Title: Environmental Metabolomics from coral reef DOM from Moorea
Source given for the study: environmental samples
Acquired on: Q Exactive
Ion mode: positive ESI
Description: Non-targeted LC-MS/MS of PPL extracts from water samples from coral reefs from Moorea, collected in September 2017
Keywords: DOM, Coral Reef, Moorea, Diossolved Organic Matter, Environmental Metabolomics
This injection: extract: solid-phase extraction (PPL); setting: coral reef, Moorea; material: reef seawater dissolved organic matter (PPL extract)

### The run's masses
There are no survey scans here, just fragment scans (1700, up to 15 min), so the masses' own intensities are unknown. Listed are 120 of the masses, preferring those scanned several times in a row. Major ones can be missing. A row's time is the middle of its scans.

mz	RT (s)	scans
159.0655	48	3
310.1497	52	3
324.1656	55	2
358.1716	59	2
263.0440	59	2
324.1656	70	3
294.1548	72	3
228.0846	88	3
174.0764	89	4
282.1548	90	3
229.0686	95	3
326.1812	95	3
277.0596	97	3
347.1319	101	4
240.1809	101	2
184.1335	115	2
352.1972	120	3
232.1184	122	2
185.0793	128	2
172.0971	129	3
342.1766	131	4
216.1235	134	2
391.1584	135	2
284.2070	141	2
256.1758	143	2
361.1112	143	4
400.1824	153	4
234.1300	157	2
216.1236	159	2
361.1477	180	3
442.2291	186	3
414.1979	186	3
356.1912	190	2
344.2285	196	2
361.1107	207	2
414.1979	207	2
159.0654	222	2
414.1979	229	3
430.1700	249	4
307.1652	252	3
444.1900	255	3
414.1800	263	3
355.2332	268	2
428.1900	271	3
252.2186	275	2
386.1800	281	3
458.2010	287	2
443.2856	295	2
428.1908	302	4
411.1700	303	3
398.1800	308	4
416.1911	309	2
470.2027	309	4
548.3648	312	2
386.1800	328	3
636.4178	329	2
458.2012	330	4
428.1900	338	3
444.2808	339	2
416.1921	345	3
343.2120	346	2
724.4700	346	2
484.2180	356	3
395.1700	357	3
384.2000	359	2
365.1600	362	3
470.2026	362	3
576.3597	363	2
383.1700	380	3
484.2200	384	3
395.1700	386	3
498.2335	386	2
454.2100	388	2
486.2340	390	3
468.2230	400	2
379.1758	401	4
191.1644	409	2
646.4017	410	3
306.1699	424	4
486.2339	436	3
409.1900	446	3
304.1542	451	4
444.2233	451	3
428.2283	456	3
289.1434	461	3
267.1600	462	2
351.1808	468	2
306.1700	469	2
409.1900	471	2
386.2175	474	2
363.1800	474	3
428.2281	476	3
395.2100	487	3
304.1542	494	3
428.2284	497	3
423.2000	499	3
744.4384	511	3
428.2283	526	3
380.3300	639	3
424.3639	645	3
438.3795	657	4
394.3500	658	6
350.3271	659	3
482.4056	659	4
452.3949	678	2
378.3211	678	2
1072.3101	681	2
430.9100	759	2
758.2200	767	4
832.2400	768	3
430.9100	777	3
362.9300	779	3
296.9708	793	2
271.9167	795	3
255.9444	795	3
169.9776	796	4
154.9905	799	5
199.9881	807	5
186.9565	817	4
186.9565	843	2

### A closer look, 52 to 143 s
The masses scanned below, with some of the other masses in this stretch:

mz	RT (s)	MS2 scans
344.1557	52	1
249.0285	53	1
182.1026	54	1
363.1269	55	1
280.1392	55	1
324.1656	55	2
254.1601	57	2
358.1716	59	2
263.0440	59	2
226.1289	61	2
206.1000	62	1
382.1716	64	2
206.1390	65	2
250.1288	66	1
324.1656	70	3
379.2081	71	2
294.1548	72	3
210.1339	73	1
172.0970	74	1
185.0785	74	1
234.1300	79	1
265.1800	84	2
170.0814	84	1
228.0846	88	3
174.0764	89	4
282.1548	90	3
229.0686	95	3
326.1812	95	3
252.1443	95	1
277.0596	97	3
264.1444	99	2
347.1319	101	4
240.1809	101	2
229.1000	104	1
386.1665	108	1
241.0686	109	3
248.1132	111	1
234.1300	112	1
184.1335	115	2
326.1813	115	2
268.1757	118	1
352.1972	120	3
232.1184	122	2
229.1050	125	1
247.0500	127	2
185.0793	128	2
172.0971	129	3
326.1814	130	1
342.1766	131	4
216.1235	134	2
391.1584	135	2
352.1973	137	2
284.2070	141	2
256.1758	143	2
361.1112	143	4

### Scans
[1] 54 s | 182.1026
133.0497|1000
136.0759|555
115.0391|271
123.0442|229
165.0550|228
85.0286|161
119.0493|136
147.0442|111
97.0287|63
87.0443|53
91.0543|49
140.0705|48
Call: C6H16NO5+; most likely C6H12O5 as [M+NH4]+. No structure assigned. (p = 0.97).
Peak formulas, by exact mass:
- 133.0497 C5H9O4+
- 115.0391 C5H7O3+
- 97.0287 C5H5O2+
- 87.0443 C4H7O2+
- 85.0286 C4H5O2+

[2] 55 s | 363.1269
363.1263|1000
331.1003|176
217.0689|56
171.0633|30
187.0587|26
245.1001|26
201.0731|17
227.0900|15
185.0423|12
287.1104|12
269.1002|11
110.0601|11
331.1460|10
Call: C13H24NaO10+; most likely C13H24O10 as [M+Na]+. No structure assigned. (p = 0.93). Class: Organooxygen compounds. This ion alone may not settle the call.
Peak formulas, by exact mass:
- 363.1263 precursor
- 331.1003 C12H20NaO9+ (loss of CH4O)
- 287.1104 C11H20NaO7+ (loss of C2H4O3)
- 269.1002 C11H18NaO6+ (loss of C2H6O4)
- 245.1001 C9H18NaO6+ (loss of C4H6O4)
- 227.0900 C9H16NaO5+ (loss of C4H8O5)
- 217.0689 C7H14NaO6+ (loss of C6H10O4)
- 201.0731 C7H14NaO5+ (loss of C6H10O5)
- 187.0587 C6H12NaO5+ (loss of C7H12O5)
- 185.0423 C6H10NaO5+ (loss of C7H14O5)
- 171.0633 C6H12NaO4+ (loss of C7H12O6)

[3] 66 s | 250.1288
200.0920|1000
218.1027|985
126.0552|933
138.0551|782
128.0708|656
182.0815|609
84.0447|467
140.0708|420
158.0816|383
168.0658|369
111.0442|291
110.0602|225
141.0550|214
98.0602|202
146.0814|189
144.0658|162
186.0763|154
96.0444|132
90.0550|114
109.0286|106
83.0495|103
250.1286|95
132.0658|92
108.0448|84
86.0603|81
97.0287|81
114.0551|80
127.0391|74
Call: C10H20NO6+; most likely C10H19NO6 as [M+H]+. No structure assigned. (p = 0.95). Class: Organooxygen compounds.
Peak formulas, by exact mass:
- 250.1286 precursor
- 218.1027 C9H16NO5+ (loss of CH4O)
- 200.0920 C9H14NO4+
- 186.0763 C8H12NO4+
- 182.0815 C9H12NO3+
- 168.0658 C8H10NO3+
- 158.0816 C7H12NO3+ (loss of C3H8O3)
- 146.0814 C6H12NO3+ (loss of C4H8O3)
- 144.0658 C6H10NO3+ (loss of C4H10O3)
- 141.0550 C7H9O3+
- 140.0708 C7H10NO2+
- 138.0551 C7H8NO2+
- 132.0658 C5H10NO3+ (loss of C5H10O3)
- 128.0708 C6H10NO2+ (loss of C4H10O4)
- 127.0391 C6H7O3+
- 126.0552 C6H8NO2+
- 114.0551 C5H8NO2+ (loss of C5H12O4)
- 111.0442 C6H7O2+
- 110.0602 C6H8NO+
- 109.0286 C6H5O2+
- 108.0448 C6H6NO+
- 98.0602 C5H8NO+ (loss of C5H12O5)
- 97.0287 C5H5O2+
- 96.0444 C5H6NO+
- 90.0550 C3H8NO2+ (loss of C7H12O4)
- 86.0603 C4H8NO+ (loss of C6H12O5)
- 84.0447 C4H6NO+ (loss of C6H14O5)
- 83.0495 C5H7O+ (loss of C5H13NO5)

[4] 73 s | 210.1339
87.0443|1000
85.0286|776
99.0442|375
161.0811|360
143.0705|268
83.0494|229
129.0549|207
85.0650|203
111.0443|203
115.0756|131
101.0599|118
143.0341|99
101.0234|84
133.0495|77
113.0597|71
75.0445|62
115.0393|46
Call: The ion is C8H20NO5+. (p = 1.00). Class: Organooxygen compounds.
Peak formulas, by exact mass:
- 161.0811 C7H13O4+
- 143.0705 C7H11O3+
- 133.0495 C5H9O4+
- 129.0549 C6H9O3+
- 115.0756 C6H11O2+
- 115.0393 C5H7O3+
- 113.0597 C6H9O2+
- 111.0443 C6H7O2+
- 101.0599 C5H9O2+
- 101.0234 C4H5O3+
- 99.0442 C5H7O2+
- 87.0443 C4H7O2+
- 85.0650 C5H9O+
- 85.0286 C4H5O2+
- 83.0494 C5H7O+
- 75.0445 C3H7O2+ (loss of C5H13NO3)

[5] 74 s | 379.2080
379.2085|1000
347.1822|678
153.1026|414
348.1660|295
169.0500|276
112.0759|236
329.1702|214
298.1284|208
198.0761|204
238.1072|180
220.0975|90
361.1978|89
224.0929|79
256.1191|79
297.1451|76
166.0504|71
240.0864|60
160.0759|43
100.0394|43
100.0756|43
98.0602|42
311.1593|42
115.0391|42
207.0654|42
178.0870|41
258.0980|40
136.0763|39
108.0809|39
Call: The ion is C16H31N2O8+. This ion alone may not settle the call. (p = 0.92).
Peak formulas, by exact mass:
- 379.2085 precursor
- 361.1978 C16H29N2O7+ (loss of H2O)
- 348.1660 C15H26NO8+ (loss of CH5N)
- 347.1822 C15H27N2O7+ (loss of CH4O)
- 329.1702 C15H25N2O6+
- 298.1284 C14H20NO6+
- 297.1451 C14H21N2O5+
- 207.0654 C11H11O4+
- 198.0761 C9H12NO4+
- 178.0870 C10H12NO2+
- 169.0500 C8H9O4+
- 166.0504 C8H8NO3+
- 160.0759 C10H10NO+
- 153.1026 C8H13N2O+
- 136.0763 C8H10NO+
- 115.0391 C5H7O3+
- 112.0759 C6H10NO+
- 108.0809 C7H10N+
- 100.0756 C5H10NO+
- 100.0394 C4H6NO2+
- 98.0602 C5H8NO+

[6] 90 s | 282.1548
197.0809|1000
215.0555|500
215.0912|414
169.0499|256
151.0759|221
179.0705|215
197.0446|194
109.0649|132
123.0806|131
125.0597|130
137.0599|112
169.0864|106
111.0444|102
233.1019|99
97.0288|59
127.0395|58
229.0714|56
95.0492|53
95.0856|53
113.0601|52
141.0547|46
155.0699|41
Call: Tentative composition C11H24NO7+. (p = 0.76).
Peak formulas, by exact mass:
- 233.1019 C10H17O6+
- 215.0912 C10H15O5+
- 197.0809 C10H13O4+
- 179.0705 C10H11O3+
- 169.0864 C9H13O3+
- 169.0499 C8H9O4+
- 155.0699 C8H11O3+
- 151.0759 C9H11O2+
- 141.0547 C7H9O3+
- 137.0599 C8H9O2+
- 127.0395 C6H7O3+
- 125.0597 C7H9O2+
- 123.0806 C8H11O+
- 113.0601 C6H9O2+
- 111.0444 C6H7O2+
- 109.0649 C7H9O+
- 97.0288 C5H5O2+
- 95.0856 C7H11+
- 95.0492 C6H7O+

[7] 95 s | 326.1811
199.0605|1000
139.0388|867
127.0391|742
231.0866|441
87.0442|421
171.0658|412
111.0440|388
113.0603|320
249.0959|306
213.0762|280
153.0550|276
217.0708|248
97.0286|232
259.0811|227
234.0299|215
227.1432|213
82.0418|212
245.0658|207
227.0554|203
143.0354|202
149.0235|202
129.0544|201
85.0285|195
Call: Tentative composition C13H28NO8+. This ion alone may not settle the call. (p = 0.76).
Peak formulas, by exact mass:
- 231.0866 C10H15O6+
- 213.0762 C10H13O5+
- 171.0658 C8H11O4+
- 153.0550 C8H9O3+
- 149.0235 C8H5O3+
- 139.0388 C7H7O3+
- 129.0544 C6H9O3+
- 127.0391 C6H7O3+
- 113.0603 C6H9O2+
- 111.0440 C6H7O2+
- 97.0286 C5H5O2+
- 87.0442 C4H7O2+
- 85.0285 C4H5O2+

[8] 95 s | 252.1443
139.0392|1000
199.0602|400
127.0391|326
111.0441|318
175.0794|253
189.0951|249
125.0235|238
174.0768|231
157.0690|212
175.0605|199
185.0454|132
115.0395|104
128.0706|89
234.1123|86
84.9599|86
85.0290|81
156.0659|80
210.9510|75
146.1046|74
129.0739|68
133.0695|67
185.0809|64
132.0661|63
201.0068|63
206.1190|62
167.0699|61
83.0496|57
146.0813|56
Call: Tentative composition C10H22NO6+. (p = 0.72).
Peak formulas, by exact mass:
- 185.0809 C9H13O4+
- 175.0605 C7H11O5+
- 174.0768 C7H12NO4+
- 167.0699 C9H11O3+
- 156.0659 C7H10NO3+
- 139.0392 C7H7O3+
- 127.0391 C6H7O3+
- 125.0235 C6H5O3+
- 115.0395 C5H7O3+
- 111.0441 C6H7O2+
- 85.0290 C4H5O2+
- 83.0496 C5H7O+

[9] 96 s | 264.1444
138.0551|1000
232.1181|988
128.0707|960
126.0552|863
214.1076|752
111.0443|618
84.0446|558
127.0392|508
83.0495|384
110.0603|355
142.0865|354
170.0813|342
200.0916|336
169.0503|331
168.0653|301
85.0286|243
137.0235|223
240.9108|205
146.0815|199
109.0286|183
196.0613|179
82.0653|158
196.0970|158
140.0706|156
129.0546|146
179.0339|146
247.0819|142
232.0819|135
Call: C11H22NO6+; most likely C11H21NO6 as [M+H]+. No structure assigned. (p = 0.95). Class: Organooxygen compounds.
Peak formulas, by exact mass:
- 232.1181 C10H18NO5+ (loss of CH4O)
- 214.1076 C10H16NO4+
- 200.0916 C9H14NO4+
- 196.0970 C10H14NO3+
- 170.0813 C8H12NO3+
- 169.0503 C8H9O4+
- 168.0653 C8H10NO3+
- 146.0815 C6H12NO3+ (loss of C5H10O3)
- 142.0865 C7H12NO2+ (loss of C4H10O4)
- 140.0706 C7H10NO2+
- 138.0551 C7H8NO2+
- 137.0235 C7H5O3+
- 129.0546 C6H9O3+ (loss of C5H13NO3)
- 128.0707 C6H10NO2+ (loss of C5H12O4)
- 127.0392 C6H7O3+
- 126.0552 C6H8NO2+
- 111.0443 C6H7O2+
- 110.0603 C6H8NO+
- 109.0286 C6H5O2+
- 85.0286 C4H5O2+ (loss of C7H17NO4)
- 84.0446 C4H6NO+ (loss of C7H16O5)
- 83.0495 C5H7O+ (loss of C6H15NO5)
- 82.0653 C5H8N+ (loss of C6H14O6)

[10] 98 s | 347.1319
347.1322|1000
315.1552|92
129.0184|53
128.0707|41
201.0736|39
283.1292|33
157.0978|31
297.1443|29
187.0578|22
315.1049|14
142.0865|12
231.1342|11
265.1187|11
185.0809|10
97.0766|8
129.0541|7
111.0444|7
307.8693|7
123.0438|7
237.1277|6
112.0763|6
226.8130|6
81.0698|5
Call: C13H24NaO9+; most likely C13H24O9 as [M+Na]+. No structure assigned.

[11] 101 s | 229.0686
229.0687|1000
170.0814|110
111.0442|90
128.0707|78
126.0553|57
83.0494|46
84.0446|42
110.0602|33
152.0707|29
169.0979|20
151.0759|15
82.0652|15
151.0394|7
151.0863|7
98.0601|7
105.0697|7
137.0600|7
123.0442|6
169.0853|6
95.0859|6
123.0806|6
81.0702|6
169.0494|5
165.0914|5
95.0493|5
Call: Tentative composition C8H14NaO6+. This scan alone may not settle the call.

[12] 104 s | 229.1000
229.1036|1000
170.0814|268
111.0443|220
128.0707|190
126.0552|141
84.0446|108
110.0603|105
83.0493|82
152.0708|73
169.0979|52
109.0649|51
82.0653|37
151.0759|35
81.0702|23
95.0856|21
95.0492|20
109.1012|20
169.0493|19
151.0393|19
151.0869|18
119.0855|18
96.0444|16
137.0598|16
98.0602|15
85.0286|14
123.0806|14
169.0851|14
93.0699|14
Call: Fragments with one fitting formula: 169.0979 C8H13N2O2+, 152.0708 C8H10NO2+, 151.0869 C8H11N2O+, 151.0759 C9H11O2+, 137.0598 C8H9O2+, 128.0707 C6H10NO2+, 126.0552 C6H8NO2+, 123.0806 C8H11O+, 119.0855 C9H11+, 111.0443 C6H7O2+, 110.0603 C6H8NO+, 109.1012 C8H13+, 109.0649 C7H9O+, 98.0602 C5H8NO+, 96.0444 C5H6NO+, 95.0856 C7H11+, 95.0492 C6H7O+, 93.0699 C7H9+, 85.0286 C4H5O2+, 84.0446 C4H6NO+, 83.0493 C5H7O+, 82.0653 C5H8N+, 81.0702 C6H9+. Often a marker: 84.0446 (glutamate or glutamine fragment); isomers are possible. Formula: undetermined. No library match.

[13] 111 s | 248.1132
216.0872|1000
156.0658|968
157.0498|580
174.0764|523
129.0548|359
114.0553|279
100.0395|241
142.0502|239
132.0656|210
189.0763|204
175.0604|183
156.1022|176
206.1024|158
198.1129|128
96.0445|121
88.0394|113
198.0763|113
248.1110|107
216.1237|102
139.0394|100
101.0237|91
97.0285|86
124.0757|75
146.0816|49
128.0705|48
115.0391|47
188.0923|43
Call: C10H18NO6+; most likely C10H17NO6 as [M+H]+. No structure assigned. (p = 0.82). Class: Carboxylic acids and derivatives.
Peak formulas, by exact mass:
- 248.1110 precursor
- 216.0872 C9H14NO5+ (loss of CH4O)
- 206.1024 C8H16NO5+ (loss of C2H2O)
- 198.0763 C9H12NO4+
- 189.0763 C8H13O5+ (loss of C2H5NO)
- 188.0923 C8H14NO4+ (loss of C2H4O2)
- 175.0604 C7H11O5+ (loss of C3H7NO)
- 174.0764 C7H12NO4+ (loss of C3H6O2)
- 157.0498 C7H9O4+ (loss of C3H9NO2)
- 156.1022 C8H14NO2+ (loss of C2H4O4)
- 156.0658 C7H10NO3+ (loss of C3H8O3)
- 146.0816 C6H12NO3+ (loss of C4H6O3)
- 142.0502 C6H8NO3+ (loss of C4H10O3)
- 139.0394 C7H7O3+
- 132.0656 C5H10NO3+ (loss of C5H8O3)
- 129.0548 C6H9O3+ (loss of C4H9NO3)
- 128.0705 C6H10NO2+ (loss of C4H8O4)
- 124.0757 C7H10NO+ (loss of C3H8O5)
- 115.0391 C5H7O3+ (loss of C5H11NO3)
- 114.0553 C5H8NO2+ (loss of C5H10O4)
- 101.0237 C4H5O3+ (loss of C6H13NO3)
- 100.0395 C4H6NO2+ (loss of C6H12O4)
- 97.0285 C5H5O2+ (loss of C5H13NO4)
- 96.0445 C5H6NO+ (loss of C5H12O5)
- 88.0394 C3H6NO2+ (loss of C7H12O4)

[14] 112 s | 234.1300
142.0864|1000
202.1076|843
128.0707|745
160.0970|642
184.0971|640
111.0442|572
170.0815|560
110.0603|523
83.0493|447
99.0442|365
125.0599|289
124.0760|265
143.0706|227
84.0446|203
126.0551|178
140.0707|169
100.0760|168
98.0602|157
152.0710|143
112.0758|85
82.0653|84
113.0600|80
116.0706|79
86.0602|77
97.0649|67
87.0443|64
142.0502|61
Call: Fragments with one fitting formula: 82.0653 C5H8N+. Formula: undetermined. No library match.

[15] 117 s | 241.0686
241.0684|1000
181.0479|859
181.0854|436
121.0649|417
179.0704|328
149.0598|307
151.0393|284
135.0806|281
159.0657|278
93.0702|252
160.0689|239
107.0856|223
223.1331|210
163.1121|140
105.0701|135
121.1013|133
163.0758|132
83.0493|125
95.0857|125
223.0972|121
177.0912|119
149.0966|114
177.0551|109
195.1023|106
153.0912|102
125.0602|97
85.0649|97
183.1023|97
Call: Tentative composition C9H14NaO6+. (p = 0.66).
Peak formulas, by exact mass:
- 241.0684 precursor
- 181.0479 C7H10NaO4+ (loss of C2H4O2)
- 159.0657 C7H11O4+ (loss of C2H3NaO2)
- 151.0393 C8H7O3+
- 149.0598 C9H9O2+
- 125.0602 C7H9O2+ (loss of C2H5NaO4)
- 121.0649 C8H9O+
- 105.0701 C8H9+
- 95.0857 C7H11+ (loss of C2H3NaO6)
- 93.0702 C7H9+ (loss of C2H5NaO6)
- 85.0649 C5H9O+ (loss of C4H5NaO5)
- 83.0493 C5H7O+ (loss of C4H7NaO5)

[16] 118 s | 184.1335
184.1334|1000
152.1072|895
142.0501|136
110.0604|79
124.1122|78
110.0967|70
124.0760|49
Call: C10H18NO2+; most likely C10H17NO2 as [M+H]+. No structure assigned. (p = 0.88).
Peak formulas, by exact mass:
- 184.1334 precursor
- 152.1072 C9H14NO+ (loss of CH4O)
- 124.1122 C8H14N+ (loss of C2H4O2)
- 124.0760 C7H10NO+ (loss of C3H8O)
- 110.0967 C7H12N+ (loss of C3H6O2)
- 110.0604 C6H8NO+ (loss of C4H10O)

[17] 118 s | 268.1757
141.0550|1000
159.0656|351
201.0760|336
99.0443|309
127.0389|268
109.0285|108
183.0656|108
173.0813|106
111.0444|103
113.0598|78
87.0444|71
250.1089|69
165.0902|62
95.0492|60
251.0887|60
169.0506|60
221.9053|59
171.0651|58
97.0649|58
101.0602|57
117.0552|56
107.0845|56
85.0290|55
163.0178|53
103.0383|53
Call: C11H26NO6+; most likely C11H22O6 as [M+NH4]+. No structure assigned. This scan alone may not settle the call. (p = 0.90).
Ranked candidates for C11H22O6 [M+NH4]+:
- 0.07 COC1C(CO)OC(OC(C)C)C(OC)C1O (in silico)
- 0.04 2-(hydroxymethyl)-4,5-dimethoxy-6-propan-2-yloxyoxan-3-ol, COC1C(OC(C)C)OC(CO)C(O)C1OC
- 0.89 other
Peak formulas, by exact mass:
- 173.0813 C8H13O4+
- 165.0902 C10H13O2+
- 141.0550 C7H9O3+
- 127.0389 C6H7O3+
- 117.0552 C5H9O3+
- 113.0598 C6H9O2+
- 111.0444 C6H7O2+
- 109.0285 C6H5O2+
- 103.0383 C4H7O3+
- 101.0602 C5H9O2+
- 99.0443 C5H7O2+
- 97.0649 C6H9O+
- 95.0492 C6H7O+
- 87.0444 C4H7O2+
- 85.0290 C4H5O2+

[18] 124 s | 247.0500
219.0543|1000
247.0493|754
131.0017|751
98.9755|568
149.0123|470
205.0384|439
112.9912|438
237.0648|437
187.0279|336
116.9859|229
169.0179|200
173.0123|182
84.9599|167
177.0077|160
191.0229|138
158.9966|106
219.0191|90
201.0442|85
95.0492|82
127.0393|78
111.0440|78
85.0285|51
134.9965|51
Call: Reads as calcium adduct ion (CaC9H14NO3Na+). (p = 0.69)

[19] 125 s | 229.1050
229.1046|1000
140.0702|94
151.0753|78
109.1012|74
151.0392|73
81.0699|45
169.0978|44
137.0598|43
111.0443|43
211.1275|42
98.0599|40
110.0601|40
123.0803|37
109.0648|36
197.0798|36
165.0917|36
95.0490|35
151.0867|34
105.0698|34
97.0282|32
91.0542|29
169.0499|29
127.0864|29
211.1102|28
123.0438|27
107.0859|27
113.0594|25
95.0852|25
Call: Tentative composition C9H18NaO5+. This spectrum alone may not be enough to confirm it.

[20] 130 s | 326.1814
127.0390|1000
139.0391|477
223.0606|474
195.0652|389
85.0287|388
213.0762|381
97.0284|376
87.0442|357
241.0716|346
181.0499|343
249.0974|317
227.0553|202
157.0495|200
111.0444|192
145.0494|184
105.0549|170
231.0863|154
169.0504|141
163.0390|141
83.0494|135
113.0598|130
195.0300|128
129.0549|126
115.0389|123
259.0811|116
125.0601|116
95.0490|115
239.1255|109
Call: Tentative composition C13H28NO8+. (p = 0.56).
Peak formulas, by exact mass:
- 249.0974 C10H17O7+
- 231.0863 C10H15O6+
- 213.0762 C10H13O5+
- 195.0652 C10H11O4+
- 169.0504 C8H9O4+
- 163.0390 C9H7O3+
- 157.0495 C7H9O4+
- 145.0494 C6H9O4+
- 139.0391 C7H7O3+
- 129.0549 C6H9O3+
- 127.0390 C6H7O3+
- 125.0601 C7H9O2+
- 115.0389 C5H7O3+
- 113.0598 C6H9O2+
- 111.0444 C6H7O2+
- 105.0549 C4H9O3+
- 97.0284 C5H5O2+
- 95.0490 C6H7O+
- 87.0442 C4H7O2+
- 85.0287 C4H5O2+
- 83.0494 C5H7O+

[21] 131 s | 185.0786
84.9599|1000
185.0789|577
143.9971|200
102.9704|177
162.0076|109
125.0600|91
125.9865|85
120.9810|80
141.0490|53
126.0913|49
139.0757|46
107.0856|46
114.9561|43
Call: Tentative composition C7H14NaO4+. This spectrum alone may not be enough to confirm it. Some main peaks are unassigned, so the spectrum may be mixed.

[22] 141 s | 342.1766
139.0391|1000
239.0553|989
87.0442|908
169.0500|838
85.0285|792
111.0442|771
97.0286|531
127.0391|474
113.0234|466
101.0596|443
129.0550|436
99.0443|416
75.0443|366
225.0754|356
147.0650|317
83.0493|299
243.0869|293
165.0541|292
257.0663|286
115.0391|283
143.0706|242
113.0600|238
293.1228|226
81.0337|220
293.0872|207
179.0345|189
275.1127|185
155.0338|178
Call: C13H28NO9+; most likely C13H24O9 as [M+NH4]+. No structure assigned. (p = 0.87).
Peak formulas, by exact mass:
- 293.1228 C12H21O8+
- 275.1127 C12H19O7+
- 243.0869 C11H15O6+
- 225.0754 C11H13O5+
- 179.0345 C9H7O4+
- 169.0500 C8H9O4+
- 165.0541 C9H9O3+
- 155.0338 C7H7O4+
- 147.0650 C6H11O4+ (loss of C7H17NO5)
- 143.0706 C7H11O3+
- 139.0391 C7H7O3+
- 129.0550 C6H9O3+
- 127.0391 C6H7O3+
- 115.0391 C5H7O3+
- 113.0600 C6H9O2+
- 113.0234 C5H5O3+
- 111.0442 C6H7O2+
- 101.0596 C5H9O2+
- 99.0443 C5H7O2+
- 97.0286 C5H5O2+
- 87.0442 C4H7O2+
- 85.0285 C4H5O2+
- 83.0493 C5H7O+
- 81.0337 C5H5O+
- 75.0443 C3H7O2+

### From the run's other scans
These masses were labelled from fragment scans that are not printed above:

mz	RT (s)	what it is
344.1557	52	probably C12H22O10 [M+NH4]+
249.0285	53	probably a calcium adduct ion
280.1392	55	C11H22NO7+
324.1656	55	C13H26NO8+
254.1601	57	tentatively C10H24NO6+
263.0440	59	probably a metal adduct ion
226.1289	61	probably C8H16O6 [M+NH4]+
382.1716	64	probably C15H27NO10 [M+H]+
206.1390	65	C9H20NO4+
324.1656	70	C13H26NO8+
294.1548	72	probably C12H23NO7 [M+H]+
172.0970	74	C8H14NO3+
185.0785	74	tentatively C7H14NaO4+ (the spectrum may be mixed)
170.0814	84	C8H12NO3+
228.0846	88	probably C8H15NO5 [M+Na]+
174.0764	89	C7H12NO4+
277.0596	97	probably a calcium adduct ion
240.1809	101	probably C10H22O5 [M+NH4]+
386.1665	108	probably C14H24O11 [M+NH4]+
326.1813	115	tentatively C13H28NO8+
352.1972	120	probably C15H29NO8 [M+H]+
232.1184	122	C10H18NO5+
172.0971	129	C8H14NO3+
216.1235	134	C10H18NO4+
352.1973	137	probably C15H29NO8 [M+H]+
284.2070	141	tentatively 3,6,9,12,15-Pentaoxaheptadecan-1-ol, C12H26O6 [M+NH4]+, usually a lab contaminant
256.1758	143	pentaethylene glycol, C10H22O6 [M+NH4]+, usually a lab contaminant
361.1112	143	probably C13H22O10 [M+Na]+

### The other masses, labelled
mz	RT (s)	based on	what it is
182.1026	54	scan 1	probably C6H12O5 [M+NH4]+
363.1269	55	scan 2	probably C13H24O10 [M+Na]+
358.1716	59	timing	probably [M+NH4]+ of the molecule that gives 363.1269 (C13H24O10)
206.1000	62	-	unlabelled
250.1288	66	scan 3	probably C10H19NO6 [M+H]+
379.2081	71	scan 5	probably C16H31N2O8+
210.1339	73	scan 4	C8H20NO5+
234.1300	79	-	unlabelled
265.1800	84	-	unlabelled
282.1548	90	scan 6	tentatively C11H24NO7+
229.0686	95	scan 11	tentatively C8H14NaO6+
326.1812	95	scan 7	tentatively C13H28NO8+
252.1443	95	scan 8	tentatively C10H22NO6+
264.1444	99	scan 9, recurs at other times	probably C11H21NO6 [M+H]+ (perhaps background, or a peak's tail)
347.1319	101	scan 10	probably C13H24O9 [M+Na]+
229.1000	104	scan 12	unlabelled
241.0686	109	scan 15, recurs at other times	tentatively C9H14NaO6+ (perhaps background, or a peak's tail)
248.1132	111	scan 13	probably C10H17NO6 [M+H]+
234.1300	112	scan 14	unlabelled
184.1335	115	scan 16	probably C10H17NO2 [M+H]+
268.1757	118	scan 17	probably C11H22O6 [M+NH4]+
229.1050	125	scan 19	tentatively C9H18NaO5+
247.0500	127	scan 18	probably a calcium adduct ion
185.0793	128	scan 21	tentatively C7H14NaO4+ (the spectrum may be mixed)
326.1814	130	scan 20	tentatively C13H28NO8+
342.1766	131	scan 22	probably C13H24O9 [M+NH4]+
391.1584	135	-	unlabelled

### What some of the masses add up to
- At 55 s, 2 masses probably come from one molecule, C13H24O10: 363.1269 [M+Na]+ and 358.1716 [M+NH4]+.